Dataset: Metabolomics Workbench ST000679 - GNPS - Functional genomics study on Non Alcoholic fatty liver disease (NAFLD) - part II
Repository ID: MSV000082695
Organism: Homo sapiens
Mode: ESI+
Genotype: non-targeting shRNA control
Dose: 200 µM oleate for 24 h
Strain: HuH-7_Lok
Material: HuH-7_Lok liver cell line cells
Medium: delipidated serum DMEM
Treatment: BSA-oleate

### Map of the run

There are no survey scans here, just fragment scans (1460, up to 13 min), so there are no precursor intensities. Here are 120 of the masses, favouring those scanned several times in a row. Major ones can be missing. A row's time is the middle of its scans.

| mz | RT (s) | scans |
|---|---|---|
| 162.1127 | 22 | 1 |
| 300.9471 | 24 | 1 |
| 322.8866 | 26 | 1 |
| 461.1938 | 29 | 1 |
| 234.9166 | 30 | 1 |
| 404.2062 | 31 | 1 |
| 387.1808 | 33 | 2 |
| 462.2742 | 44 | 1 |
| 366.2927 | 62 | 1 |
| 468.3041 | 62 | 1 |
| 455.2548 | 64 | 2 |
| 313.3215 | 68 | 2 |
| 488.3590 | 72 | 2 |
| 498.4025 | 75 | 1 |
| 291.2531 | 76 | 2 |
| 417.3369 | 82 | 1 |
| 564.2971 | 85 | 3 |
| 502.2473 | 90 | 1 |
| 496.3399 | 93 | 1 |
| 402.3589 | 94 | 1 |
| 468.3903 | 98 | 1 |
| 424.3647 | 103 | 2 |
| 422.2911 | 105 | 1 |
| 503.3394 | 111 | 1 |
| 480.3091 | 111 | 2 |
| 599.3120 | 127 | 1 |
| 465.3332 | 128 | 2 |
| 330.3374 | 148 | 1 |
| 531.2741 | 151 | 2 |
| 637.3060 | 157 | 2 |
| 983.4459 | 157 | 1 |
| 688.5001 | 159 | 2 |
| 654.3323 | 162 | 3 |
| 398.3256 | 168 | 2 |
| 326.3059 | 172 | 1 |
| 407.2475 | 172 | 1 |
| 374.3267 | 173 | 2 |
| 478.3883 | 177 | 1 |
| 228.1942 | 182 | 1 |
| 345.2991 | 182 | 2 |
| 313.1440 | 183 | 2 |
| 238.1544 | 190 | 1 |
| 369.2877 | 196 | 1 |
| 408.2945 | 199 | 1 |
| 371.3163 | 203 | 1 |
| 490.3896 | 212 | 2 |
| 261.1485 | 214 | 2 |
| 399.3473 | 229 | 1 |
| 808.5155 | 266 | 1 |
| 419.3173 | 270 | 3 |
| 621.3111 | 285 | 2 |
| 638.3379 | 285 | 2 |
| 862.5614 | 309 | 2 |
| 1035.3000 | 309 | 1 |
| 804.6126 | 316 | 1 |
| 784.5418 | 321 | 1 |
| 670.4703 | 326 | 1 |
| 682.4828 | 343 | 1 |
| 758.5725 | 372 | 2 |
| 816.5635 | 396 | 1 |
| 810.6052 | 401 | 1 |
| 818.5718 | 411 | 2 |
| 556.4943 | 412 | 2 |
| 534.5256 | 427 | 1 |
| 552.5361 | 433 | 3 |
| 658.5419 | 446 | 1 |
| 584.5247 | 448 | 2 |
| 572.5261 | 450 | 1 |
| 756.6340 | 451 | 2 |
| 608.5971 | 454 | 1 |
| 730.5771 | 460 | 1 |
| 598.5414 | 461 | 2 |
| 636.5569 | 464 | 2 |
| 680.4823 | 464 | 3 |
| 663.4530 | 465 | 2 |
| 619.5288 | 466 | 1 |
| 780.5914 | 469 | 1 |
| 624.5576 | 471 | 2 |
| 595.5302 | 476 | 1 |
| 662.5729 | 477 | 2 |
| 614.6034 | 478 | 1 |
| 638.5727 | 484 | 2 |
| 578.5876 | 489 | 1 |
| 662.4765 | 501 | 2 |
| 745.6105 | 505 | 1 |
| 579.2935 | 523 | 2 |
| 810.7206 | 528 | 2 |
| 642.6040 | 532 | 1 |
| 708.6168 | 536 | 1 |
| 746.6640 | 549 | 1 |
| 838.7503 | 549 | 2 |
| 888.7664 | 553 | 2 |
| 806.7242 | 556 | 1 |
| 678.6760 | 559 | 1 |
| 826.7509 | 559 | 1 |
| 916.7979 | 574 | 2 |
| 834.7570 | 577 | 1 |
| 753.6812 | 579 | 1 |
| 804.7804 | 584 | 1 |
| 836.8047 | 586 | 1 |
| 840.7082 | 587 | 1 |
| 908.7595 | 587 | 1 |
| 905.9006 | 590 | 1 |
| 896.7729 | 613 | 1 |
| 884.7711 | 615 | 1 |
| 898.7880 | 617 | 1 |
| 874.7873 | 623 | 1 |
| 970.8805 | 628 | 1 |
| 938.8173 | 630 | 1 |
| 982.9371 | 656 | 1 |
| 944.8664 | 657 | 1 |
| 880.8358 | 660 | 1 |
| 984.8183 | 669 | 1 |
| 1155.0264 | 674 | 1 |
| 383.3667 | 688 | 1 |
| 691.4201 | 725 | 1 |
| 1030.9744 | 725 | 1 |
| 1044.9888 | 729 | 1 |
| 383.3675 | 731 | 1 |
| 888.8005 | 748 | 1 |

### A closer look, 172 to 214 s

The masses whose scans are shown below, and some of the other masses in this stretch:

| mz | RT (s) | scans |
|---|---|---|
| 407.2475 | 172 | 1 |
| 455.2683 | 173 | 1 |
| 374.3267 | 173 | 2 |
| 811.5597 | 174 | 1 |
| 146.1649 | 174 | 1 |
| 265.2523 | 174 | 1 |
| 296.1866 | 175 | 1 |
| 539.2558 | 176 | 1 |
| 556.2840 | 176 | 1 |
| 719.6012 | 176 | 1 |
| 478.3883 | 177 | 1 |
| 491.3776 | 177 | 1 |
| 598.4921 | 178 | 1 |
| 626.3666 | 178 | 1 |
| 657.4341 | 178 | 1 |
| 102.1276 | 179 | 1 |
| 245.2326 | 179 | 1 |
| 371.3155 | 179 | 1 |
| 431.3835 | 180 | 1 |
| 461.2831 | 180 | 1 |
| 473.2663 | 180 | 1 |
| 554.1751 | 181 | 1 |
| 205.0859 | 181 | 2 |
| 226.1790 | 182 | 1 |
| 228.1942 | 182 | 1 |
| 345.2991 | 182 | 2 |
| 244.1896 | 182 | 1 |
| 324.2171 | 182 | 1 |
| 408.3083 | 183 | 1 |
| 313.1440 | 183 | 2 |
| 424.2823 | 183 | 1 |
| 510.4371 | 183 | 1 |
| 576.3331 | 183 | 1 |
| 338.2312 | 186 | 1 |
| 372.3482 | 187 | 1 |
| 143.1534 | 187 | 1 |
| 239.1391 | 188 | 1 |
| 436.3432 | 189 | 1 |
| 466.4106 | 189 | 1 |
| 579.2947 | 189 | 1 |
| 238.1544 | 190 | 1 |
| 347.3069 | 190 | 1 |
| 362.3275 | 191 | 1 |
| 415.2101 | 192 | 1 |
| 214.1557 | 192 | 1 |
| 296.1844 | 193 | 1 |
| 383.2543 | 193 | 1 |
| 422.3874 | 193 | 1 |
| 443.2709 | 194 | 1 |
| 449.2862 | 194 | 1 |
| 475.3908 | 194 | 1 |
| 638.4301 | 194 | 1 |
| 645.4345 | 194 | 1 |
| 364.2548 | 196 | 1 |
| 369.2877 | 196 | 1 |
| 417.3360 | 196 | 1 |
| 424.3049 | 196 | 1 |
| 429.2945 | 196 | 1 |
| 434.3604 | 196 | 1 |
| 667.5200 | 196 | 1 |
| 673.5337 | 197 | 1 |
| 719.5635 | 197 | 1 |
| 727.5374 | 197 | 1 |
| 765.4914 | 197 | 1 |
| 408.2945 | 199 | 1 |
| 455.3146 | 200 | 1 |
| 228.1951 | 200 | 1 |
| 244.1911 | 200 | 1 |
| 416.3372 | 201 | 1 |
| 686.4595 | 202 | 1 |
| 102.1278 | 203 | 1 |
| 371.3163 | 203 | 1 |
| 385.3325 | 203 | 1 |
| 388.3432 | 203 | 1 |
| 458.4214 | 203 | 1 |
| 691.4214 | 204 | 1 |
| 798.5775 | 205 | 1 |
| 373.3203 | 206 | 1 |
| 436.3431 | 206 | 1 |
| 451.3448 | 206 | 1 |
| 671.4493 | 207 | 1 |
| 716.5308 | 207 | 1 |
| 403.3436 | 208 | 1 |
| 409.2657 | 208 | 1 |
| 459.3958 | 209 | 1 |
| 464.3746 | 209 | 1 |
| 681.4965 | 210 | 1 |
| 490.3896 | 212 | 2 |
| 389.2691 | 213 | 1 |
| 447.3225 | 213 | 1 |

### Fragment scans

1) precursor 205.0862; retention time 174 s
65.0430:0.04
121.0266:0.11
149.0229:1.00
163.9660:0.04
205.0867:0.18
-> Ion formula C12H13O3+; adduct and structure open. Confidence 1.00. Class: Benzene and substituted derivatives.
Peak assignments:
- 149.0229 C8H5O3+ (C4H8 lost)
- 205.0867 C12H13O3+ (precursor)

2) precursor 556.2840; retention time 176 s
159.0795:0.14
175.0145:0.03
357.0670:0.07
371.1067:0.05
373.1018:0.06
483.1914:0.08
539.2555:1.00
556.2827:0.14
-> Mass differences fit NH3 to 539.2555. Ranked ion formulas (unconfirmed): C30H42N3O5S+ 0.30.

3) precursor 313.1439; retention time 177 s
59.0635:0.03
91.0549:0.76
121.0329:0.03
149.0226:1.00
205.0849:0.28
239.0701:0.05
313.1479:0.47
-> [M+H]+ of C19H20O4; probably Benzyl butyl phthalate, CCCCOC(=O)c1ccccc1C(=O)OCc1ccccc1 or a near isomer. Confidence 0.81.
Peak assignments:
- 91.0549 C7H7+
- 149.0226 C8H5O3+ (C11H16O lost)
- 205.0849 C12H13O3+ (C7H8O lost)
- 239.0701 C15H11O3+ (C4H10O lost)
Ranked candidates for C19H20O4 [M+H]+:
- Benzyl butyl phthalate, CCCCOC(=O)c1ccccc1C(=O)OCc1ccccc1, p=45%
- other, p=55%

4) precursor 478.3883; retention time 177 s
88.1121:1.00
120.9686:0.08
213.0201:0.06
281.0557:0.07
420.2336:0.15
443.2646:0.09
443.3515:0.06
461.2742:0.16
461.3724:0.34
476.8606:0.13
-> Ion formula C29H52NO4+; adduct and structure open. This scan alone may not settle the call. Confidence 0.95.
Peak assignments:
- 88.1121 C5H14N+
- 443.3515 C29H47O3+ (H2O + NH3 lost)

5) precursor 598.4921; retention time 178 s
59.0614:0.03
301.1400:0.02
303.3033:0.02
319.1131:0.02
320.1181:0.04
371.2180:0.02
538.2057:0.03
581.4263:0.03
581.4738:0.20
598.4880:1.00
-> Tentative composition C31H68NO9+. This scan alone may not settle the call.

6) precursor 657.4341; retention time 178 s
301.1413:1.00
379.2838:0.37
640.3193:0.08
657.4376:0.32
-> Ranked ion formulas (unconfirmed): C37H62NaO8+ 0.09.

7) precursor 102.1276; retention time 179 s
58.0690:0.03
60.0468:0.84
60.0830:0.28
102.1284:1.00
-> Tentative composition C6H16N+.

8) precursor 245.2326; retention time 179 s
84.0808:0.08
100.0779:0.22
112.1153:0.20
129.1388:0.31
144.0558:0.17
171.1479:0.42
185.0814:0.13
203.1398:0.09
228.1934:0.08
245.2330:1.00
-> C12H29N4O+; most likely C12H28N4O as [M+H]+. No structure assigned.

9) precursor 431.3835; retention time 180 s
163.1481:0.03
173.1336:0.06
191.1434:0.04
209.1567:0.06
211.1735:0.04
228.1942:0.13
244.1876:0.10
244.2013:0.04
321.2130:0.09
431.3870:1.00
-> Small ions: 163.1481 C12H19+.

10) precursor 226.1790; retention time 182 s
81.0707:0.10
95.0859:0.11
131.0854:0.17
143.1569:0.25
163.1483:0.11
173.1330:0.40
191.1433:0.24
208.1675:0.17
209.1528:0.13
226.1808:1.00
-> Ion formula C13H24NO2+; adduct and structure open. This scan alone may not settle the call. Confidence 0.97.
Peak assignments:
- 81.0707 C6H9+ (C7H15NO2 lost)
- 95.0859 C7H11+ (C6H13NO2 lost)
- 131.0854 C10H11+
- 163.1483 C12H19+ (CH5NO2 lost)
- 173.1330 C13H17+ (2 H2O + NH3 lost)
- 191.1433 C13H19O+ (H2O + NH3 lost)
- 209.1528 C13H21O2+ (NH3 lost)
- 226.1808 C13H24NO2+ (precursor)

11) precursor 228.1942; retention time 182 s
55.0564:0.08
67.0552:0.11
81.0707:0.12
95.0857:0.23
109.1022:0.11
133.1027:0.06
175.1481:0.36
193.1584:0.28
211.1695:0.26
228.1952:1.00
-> Small ions: 95.0857 C7H11+.

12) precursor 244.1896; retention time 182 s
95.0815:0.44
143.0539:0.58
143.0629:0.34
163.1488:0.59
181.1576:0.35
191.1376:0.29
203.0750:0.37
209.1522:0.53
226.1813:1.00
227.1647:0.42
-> Mass differences fit H2O + NH3 to 209.1522.

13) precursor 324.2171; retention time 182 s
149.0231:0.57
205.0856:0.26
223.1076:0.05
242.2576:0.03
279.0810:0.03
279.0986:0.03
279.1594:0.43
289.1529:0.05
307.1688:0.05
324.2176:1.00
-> Tentative composition C18H30NO4+. This scan alone may not settle the call. Confidence 0.88.
Peak assignments:
- 149.0231 C8H5O3+
- 279.1594 C16H23O4+ (C2H7N lost)
- 324.2176 C18H30NO4+ (precursor)

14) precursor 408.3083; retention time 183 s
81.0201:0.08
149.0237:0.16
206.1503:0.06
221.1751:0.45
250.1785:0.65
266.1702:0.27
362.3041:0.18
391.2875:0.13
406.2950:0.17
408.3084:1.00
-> Tentative composition C22H43NNaO4+. This ion alone may not settle the call. Confidence 0.61.
Peak assignments:
- 81.0201 C4H3NO+•
- 221.1751 C11H25O4+ (C11H18NNa lost)
- 250.1785 C13H25NNaO2+ (C9H18O2 lost)
- 362.3041 C21H41NNaO2+ (CH2O2 lost)
- 408.3084 C22H43NNaO4+ (precursor)

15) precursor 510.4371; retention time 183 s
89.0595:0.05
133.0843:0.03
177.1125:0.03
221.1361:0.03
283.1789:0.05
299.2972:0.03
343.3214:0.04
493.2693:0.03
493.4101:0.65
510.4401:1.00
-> Mass differences fit NH3 to 493.4101. Small ions: 89.0595 C4H9O2+.

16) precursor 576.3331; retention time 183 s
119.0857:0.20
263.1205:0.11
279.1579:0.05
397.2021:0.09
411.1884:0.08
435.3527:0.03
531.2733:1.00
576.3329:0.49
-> Mass differences fit C2H7N to 531.2733. Small ions: 119.0857 C9H11+.

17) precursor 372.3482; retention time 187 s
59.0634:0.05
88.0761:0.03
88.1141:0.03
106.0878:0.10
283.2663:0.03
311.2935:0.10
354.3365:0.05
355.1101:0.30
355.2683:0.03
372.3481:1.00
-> C22H46NO3+; most likely C22H45NO3 as [M+H]+. No structure assigned.

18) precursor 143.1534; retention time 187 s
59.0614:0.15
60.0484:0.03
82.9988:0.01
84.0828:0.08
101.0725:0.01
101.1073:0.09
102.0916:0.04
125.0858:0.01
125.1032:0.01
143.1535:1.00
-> Mass differences fit C3H6 to 101.1073. Small ions: 101.1073 C5H13N2+.

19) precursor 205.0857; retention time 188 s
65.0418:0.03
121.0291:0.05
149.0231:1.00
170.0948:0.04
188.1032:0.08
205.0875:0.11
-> [M+H-H2O]+ of C12H14O4; a weak lead is Monobutyl phthalate, CCCCOC(=O)c1ccccc1C(=O)O or something close to it. Confidence 0.67.
Peak assignments:
- 121.0291 C7H5O2+ (C5H8O lost)
- 149.0231 C8H5O3+ (C4H8 lost)
- 205.0875 C12H13O3+ (precursor)
Ranked candidates for C12H14O4 [M+H-H2O]+:
- Monobutyl phthalate, CCCCOC(=O)c1ccccc1C(=O)O, p=37%
- other, p=63%

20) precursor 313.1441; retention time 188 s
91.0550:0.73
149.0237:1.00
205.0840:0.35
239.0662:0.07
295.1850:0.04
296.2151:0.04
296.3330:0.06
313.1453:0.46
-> [M+H]+ of C19H20O4; probably Benzyl butyl phthalate, CCCCOC(=O)c1ccccc1C(=O)OCc1ccccc1 or a near isomer. This scan alone may not settle the call. Confidence 0.80.
Peak assignments:
- 91.0550 C7H7+
- 149.0237 C8H5O3+ (C11H16O lost)
- 313.1453 C19H21O4+ (precursor)

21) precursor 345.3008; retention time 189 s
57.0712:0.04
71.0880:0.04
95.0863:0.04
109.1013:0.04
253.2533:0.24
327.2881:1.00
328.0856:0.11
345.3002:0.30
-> C20H41O4+; most likely C20H40O4 as [M+H]+. No structure assigned. This scan alone may not settle the call. Confidence 0.89.
Peak assignments:
- 95.0863 C7H11+
- 253.2533 C17H33O+ (C3H8O3 lost)
- 327.2881 C20H39O3+ (H2O lost)
- 345.3002 C20H41O4+ (precursor)

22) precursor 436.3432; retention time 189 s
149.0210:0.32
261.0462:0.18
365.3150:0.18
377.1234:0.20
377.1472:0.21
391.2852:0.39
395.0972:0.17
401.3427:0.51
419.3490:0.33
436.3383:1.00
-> Mass differences fit C2H7N to 391.2852.

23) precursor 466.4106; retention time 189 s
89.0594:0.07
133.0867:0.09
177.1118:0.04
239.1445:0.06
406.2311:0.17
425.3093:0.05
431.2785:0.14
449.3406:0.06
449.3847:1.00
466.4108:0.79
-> C25H56NO6+; most likely C25H52O6 as [M+NH4]+. No structure assigned. This scan alone may not settle the call. Confidence 0.92.
Peak assignments:
- 449.3847 C25H53O6+ (NH3 lost)
- 466.4108 C25H56NO6+ (precursor)
Ranked candidates for C25H52O6 [M+NH4]+:
- CCCCCCCCCCCCCCCOCCOCCOCCOCCOCCO, p=48%
- other, p=52%

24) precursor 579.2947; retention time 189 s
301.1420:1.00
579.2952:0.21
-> Tentative composition C32H44NaO8+. This scan alone may not settle the call. Confidence 0.77.

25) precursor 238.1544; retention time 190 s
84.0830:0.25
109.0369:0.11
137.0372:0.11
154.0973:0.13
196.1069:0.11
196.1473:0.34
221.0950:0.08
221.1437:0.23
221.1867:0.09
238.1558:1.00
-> Tentative composition C12H20N3O2+. This scan alone may not settle the call.

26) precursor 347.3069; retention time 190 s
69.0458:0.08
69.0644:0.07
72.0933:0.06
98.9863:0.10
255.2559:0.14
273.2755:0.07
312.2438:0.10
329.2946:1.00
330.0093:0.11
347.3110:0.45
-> Mass differences fit H2O to 329.2946. Ranked ion formulas (unconfirmed): C22H39N2O+ 0.75. Top candidate: [M+H]+ of C22H38N2O.

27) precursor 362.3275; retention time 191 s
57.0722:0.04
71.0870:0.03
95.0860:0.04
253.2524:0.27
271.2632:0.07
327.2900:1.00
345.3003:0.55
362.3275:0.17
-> Likely the lipid MG 17:0 (C20H40O4, [M+NH4]+). Confidence 0.83.
Peak assignments:
- 253.2524 C17H33O+
- 271.2632 C17H35O2+ (C3H9NO2 lost)
- 327.2900 C20H39O3+ (H2O + NH3 lost)
- 345.3003 C20H41O4+ (NH3 lost)
- 362.3275 C20H44NO4+ (precursor)

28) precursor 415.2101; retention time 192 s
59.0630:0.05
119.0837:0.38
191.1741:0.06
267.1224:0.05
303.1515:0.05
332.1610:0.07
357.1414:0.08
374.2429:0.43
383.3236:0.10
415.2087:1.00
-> Tentative composition C22H32NaO6+.

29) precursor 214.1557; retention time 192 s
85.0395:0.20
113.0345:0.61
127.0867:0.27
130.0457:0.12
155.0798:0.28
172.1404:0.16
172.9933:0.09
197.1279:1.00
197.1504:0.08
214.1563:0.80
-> Tentative composition C10H20N3O2+. This ion alone may not settle the call. Confidence 0.73.
Peak assignments:
- 85.0395 C3H5N2O+ (C7H15NO lost)
- 113.0345 C4H5N2O2+ (C6H15N lost)
- 127.0867 C6H11N2O+ (C4H9NO lost)
- 197.1279 C10H17N2O2+ (NH3 lost)
- 214.1563 C10H20N3O2+ (precursor)

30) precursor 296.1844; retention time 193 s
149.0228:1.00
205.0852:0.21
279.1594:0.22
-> [M+NH4]+ of C16H22O4; probably Dibutyl phthalate, CCCCOC(=O)c1ccccc1C(=O)OCCCC or a near isomer. Confidence 0.90.
Peak assignments:
- 149.0228 C8H5O3+
- 279.1594 C16H23O4+ (NH3 lost)
Ranked candidates for C16H22O4 [M+NH4]+:
- Dibutyl phthalate, CCCCOC(=O)c1ccccc1C(=O)OCCCC, p=45%
- Diisobutyl phthalate, CC(C)COC(=O)c1ccccc1C(=O)OCC(C)C, p=3%
- other, p=52%

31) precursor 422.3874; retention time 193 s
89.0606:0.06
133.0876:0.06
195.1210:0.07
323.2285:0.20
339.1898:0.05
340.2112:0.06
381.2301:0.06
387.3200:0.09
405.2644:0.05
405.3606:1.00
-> Mass differences fit NH3 to 405.3606. Small ions: 89.0606 C4H9O2+.

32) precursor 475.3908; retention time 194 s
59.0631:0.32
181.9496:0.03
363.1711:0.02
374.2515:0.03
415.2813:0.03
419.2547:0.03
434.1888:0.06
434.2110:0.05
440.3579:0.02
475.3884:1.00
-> Ion formula C29H51N2O3+; adduct and structure open. This ion alone may not settle the call.

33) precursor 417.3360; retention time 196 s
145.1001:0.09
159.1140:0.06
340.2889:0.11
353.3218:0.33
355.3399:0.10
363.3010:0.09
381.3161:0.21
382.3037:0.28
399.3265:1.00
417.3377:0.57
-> C27H45O3+; most likely C27H44O3 as [M+H]+. No structure assigned. Confidence 0.83.
Peak assignments:
- 353.3218 C26H41+ (CH2O2 + H2O lost)
- 381.3161 C27H41O+ (2 H2O lost)
- 399.3265 C27H43O2+ (H2O lost)
- 417.3377 C27H45O3+ (precursor)
Ranked candidates for C27H44O3 [M+H]+:
- Secalciferol, C=C1CCC(O)CC1=CC=C1CCCC2(C)C1CCC2C(C)CCC(O)C(C)(C)O, p=25%
- CC(CCCC(C)(C)O)C1CC(=O)C2=C3CCC4CC(O)CCC4(C)C3CCC21C, p=11%
- 7-keto-25-hydroxycholesterol, CC(CCCC(C)(C)O)C1CCC2C3C(=O)C=C4CC(O)CCC4(C)C3CCC12C, p=6%
- other, p=58%

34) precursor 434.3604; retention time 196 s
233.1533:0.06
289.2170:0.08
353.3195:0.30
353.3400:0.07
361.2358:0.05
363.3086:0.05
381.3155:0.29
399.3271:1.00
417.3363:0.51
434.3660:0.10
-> C27H48NO3+; most likely C27H44O3 as [M+NH4]+. No structure assigned. Confidence 0.91.
Peak assignments:
- 233.1533 C15H21O2+
- 289.2170 C19H29O2+ (C8H19NO lost)
- 353.3195 C26H41+
- 353.3400 C23H45O2+ (C4H3NO lost)
- 381.3155 C27H41O+ (2 H2O + NH3 lost)
- 399.3271 C27H43O2+ (H2O + NH3 lost)
- 417.3363 C27H45O3+ (NH3 lost)
- 434.3660 C27H48NO3+ (precursor)

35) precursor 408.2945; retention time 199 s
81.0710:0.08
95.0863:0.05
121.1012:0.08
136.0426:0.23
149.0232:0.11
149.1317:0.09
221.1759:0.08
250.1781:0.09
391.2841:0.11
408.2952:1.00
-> C24H42NO2S+; most likely C24H41NO2S as [M+H]+. No structure assigned. Confidence 0.73.
Peak assignments:
- 95.0863 C7H11+
- 121.1012 C9H13+
- 136.0426 C4H10NO2S+
- 149.1317 C11H17+
- 408.2952 C24H42NO2S+ (precursor)
Ranked candidates for C24H41NO2S [M+H]+:
- COC(=O)C(CS)NCC=C(C)CCC=C(C)CCC=C(C)CCC=C(C)C, p=48%
- COC(=O)C(N)CSCC=C(C)CCC=C(C)CCC=C(C)CCC=C(C)C, p=5%
- COC(=O)C(N)CSC(C=C(C)CCC=C(C)C)CC=C(C)CCC=C(C)C, p=4%
- other, p=43%

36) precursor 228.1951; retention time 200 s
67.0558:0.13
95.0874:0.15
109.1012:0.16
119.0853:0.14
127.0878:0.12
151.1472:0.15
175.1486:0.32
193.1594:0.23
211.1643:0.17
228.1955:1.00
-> Ion formula C13H26NO2+; adduct and structure open. This scan alone may not settle the call.

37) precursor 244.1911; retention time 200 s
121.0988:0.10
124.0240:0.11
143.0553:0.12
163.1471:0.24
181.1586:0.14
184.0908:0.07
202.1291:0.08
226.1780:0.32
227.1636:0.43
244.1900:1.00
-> Ion formula C13H26NO3+; adduct and structure open. This ion alone may not settle the call.

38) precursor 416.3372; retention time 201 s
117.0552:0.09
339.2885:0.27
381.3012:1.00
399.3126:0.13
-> Ion formula C23H46NO5+; adduct and structure open. Confidence 1.00.
Peak assignments:
- 117.0552 C5H9O3+
- 339.2885 C21H39O3+ (C2H7NO2 lost)
- 381.3012 C23H41O4+ (H2O + NH3 lost)
- 399.3126 C23H43O5+ (NH3 lost)

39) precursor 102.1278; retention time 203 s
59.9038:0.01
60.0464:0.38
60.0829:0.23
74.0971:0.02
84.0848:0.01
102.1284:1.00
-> Tentative composition C6H16N+.

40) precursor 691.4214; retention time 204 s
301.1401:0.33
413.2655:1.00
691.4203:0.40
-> Tentative composition C40H60NaO8+. Confidence 0.65.
Peak assignments:
- 301.1401 C16H22NaO4+
- 413.2655 C24H38NaO4+
- 691.4203 C40H60NaO8+ (precursor)

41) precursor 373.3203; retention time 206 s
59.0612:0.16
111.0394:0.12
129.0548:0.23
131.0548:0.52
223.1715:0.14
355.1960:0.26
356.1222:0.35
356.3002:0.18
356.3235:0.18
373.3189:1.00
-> Small ions: 129.0548 C6H9O3+, 59.0612 C2H7N2+.

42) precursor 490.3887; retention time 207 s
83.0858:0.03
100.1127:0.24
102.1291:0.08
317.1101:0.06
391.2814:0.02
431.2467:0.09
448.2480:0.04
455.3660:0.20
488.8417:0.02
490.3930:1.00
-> Small ions: 100.1127 C6H14N+, 83.0858 C6H11+.

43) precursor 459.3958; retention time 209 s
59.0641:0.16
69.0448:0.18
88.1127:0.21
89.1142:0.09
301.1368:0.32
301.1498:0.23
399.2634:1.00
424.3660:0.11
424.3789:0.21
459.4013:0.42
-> Small ions: 88.1127 C5H14N+, 69.0448 C3H5N2+.

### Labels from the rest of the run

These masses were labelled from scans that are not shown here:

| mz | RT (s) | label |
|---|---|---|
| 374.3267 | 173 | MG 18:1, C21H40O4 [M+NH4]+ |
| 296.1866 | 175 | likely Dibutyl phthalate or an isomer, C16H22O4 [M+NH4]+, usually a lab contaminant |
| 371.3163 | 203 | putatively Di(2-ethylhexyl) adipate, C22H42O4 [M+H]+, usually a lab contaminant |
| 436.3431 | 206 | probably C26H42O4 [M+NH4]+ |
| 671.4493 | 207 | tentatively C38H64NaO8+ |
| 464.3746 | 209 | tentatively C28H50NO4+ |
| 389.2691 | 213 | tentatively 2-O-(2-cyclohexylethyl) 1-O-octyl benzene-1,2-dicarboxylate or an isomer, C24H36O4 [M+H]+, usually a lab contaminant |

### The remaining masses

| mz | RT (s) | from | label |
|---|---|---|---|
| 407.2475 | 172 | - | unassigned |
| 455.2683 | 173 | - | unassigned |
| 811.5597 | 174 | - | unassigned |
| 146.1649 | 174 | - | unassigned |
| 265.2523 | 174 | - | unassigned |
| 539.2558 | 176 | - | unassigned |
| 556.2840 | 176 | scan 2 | unassigned |
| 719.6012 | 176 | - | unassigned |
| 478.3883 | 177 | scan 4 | probably C29H52NO4+ |
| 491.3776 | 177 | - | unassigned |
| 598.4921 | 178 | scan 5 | tentatively C31H68NO9+ |
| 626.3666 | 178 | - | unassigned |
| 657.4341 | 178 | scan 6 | unassigned |
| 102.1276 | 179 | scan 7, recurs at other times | tentatively C6H16N+ (perhaps background, or a peak's tail) |
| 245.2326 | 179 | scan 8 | probably C12H28N4O [M+H]+ |
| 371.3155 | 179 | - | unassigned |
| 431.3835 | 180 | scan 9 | unassigned |
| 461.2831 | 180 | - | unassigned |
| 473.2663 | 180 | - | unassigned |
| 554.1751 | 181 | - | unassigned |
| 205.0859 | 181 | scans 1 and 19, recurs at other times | tentatively Monobutyl phthalate or an isomer, C12H14O4 [M+H-H2O]+, usually a lab contaminant (perhaps background, or a peak's tail) |
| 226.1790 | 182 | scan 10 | probably C13H24NO2+ |
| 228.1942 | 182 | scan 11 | unassigned |
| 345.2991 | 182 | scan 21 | probably C20H40O4 [M+H]+ |
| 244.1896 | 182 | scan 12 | unassigned |
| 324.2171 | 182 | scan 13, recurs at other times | tentatively C18H30NO4+ (perhaps background, or a peak's tail) |
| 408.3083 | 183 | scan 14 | tentatively C22H43NNaO4+ |
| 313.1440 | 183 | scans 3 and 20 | likely Benzyl butyl phthalate or an isomer, C19H20O4 [M+H]+, usually a lab contaminant |
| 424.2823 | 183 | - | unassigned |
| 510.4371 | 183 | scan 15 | unassigned |
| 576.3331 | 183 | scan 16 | unassigned |
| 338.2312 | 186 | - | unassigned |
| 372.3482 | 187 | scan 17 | probably C22H45NO3 [M+H]+ |
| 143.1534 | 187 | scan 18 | unassigned |
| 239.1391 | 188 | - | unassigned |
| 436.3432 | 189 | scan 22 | unassigned |
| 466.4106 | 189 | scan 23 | probably C25H52O6 [M+NH4]+ |
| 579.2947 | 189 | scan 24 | tentatively C32H44NaO8+ |
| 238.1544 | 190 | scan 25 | tentatively C12H20N3O2+ |
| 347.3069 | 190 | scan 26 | unassigned |
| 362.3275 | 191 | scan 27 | likely MG 17:0, C20H40O4 [M+NH4]+ |
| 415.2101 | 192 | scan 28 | tentatively C22H32NaO6+ |
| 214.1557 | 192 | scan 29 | tentatively C10H20N3O2+ |
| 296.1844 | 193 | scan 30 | likely Dibutyl phthalate or an isomer, C16H22O4 [M+NH4]+, usually a lab contaminant |
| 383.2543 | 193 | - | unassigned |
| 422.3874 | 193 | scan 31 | unassigned |
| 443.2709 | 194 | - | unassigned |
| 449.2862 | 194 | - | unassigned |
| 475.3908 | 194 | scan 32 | probably C29H51N2O3+ |
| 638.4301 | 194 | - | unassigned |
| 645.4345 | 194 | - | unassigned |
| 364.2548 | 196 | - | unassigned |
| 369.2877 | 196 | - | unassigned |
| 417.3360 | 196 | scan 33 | probably C27H44O3 [M+H]+ |
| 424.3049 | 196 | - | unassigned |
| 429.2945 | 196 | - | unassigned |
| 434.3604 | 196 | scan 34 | probably C27H44O3 [M+NH4]+ |
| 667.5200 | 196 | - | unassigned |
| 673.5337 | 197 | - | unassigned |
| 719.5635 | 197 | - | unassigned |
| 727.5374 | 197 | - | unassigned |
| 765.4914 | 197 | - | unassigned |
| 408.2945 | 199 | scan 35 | probably C24H41NO2S [M+H]+ |
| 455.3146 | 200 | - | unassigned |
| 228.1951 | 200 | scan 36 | probably C13H26NO2+ |
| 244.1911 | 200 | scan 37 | probably C13H26NO3+ |
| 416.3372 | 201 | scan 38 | C23H46NO5+ |
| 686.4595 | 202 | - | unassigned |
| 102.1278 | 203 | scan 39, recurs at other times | tentatively C6H16N+ (perhaps background, or a peak's tail) |
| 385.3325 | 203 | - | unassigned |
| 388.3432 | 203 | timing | probably [M+NH4]+ of the molecule that gives 371.3163 (putatively Di(2-ethylhexyl) adipate), usually a lab contaminant |
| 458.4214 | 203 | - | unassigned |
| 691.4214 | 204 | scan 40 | tentatively C40H60NaO8+ |
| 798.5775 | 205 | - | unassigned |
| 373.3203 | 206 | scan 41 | unassigned |
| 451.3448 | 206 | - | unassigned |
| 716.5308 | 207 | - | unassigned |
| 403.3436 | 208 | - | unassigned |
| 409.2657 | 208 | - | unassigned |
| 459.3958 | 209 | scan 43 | unassigned |
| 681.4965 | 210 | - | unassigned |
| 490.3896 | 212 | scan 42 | unassigned |
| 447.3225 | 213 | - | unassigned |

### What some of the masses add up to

- At 203 s, 2 masses probably come from one molecule, putatively Di(2-ethylhexyl) adipate (C22H42O4), usually a lab contaminant: 371.3163 [M+H]+ and 388.3432 [M+NH4]+.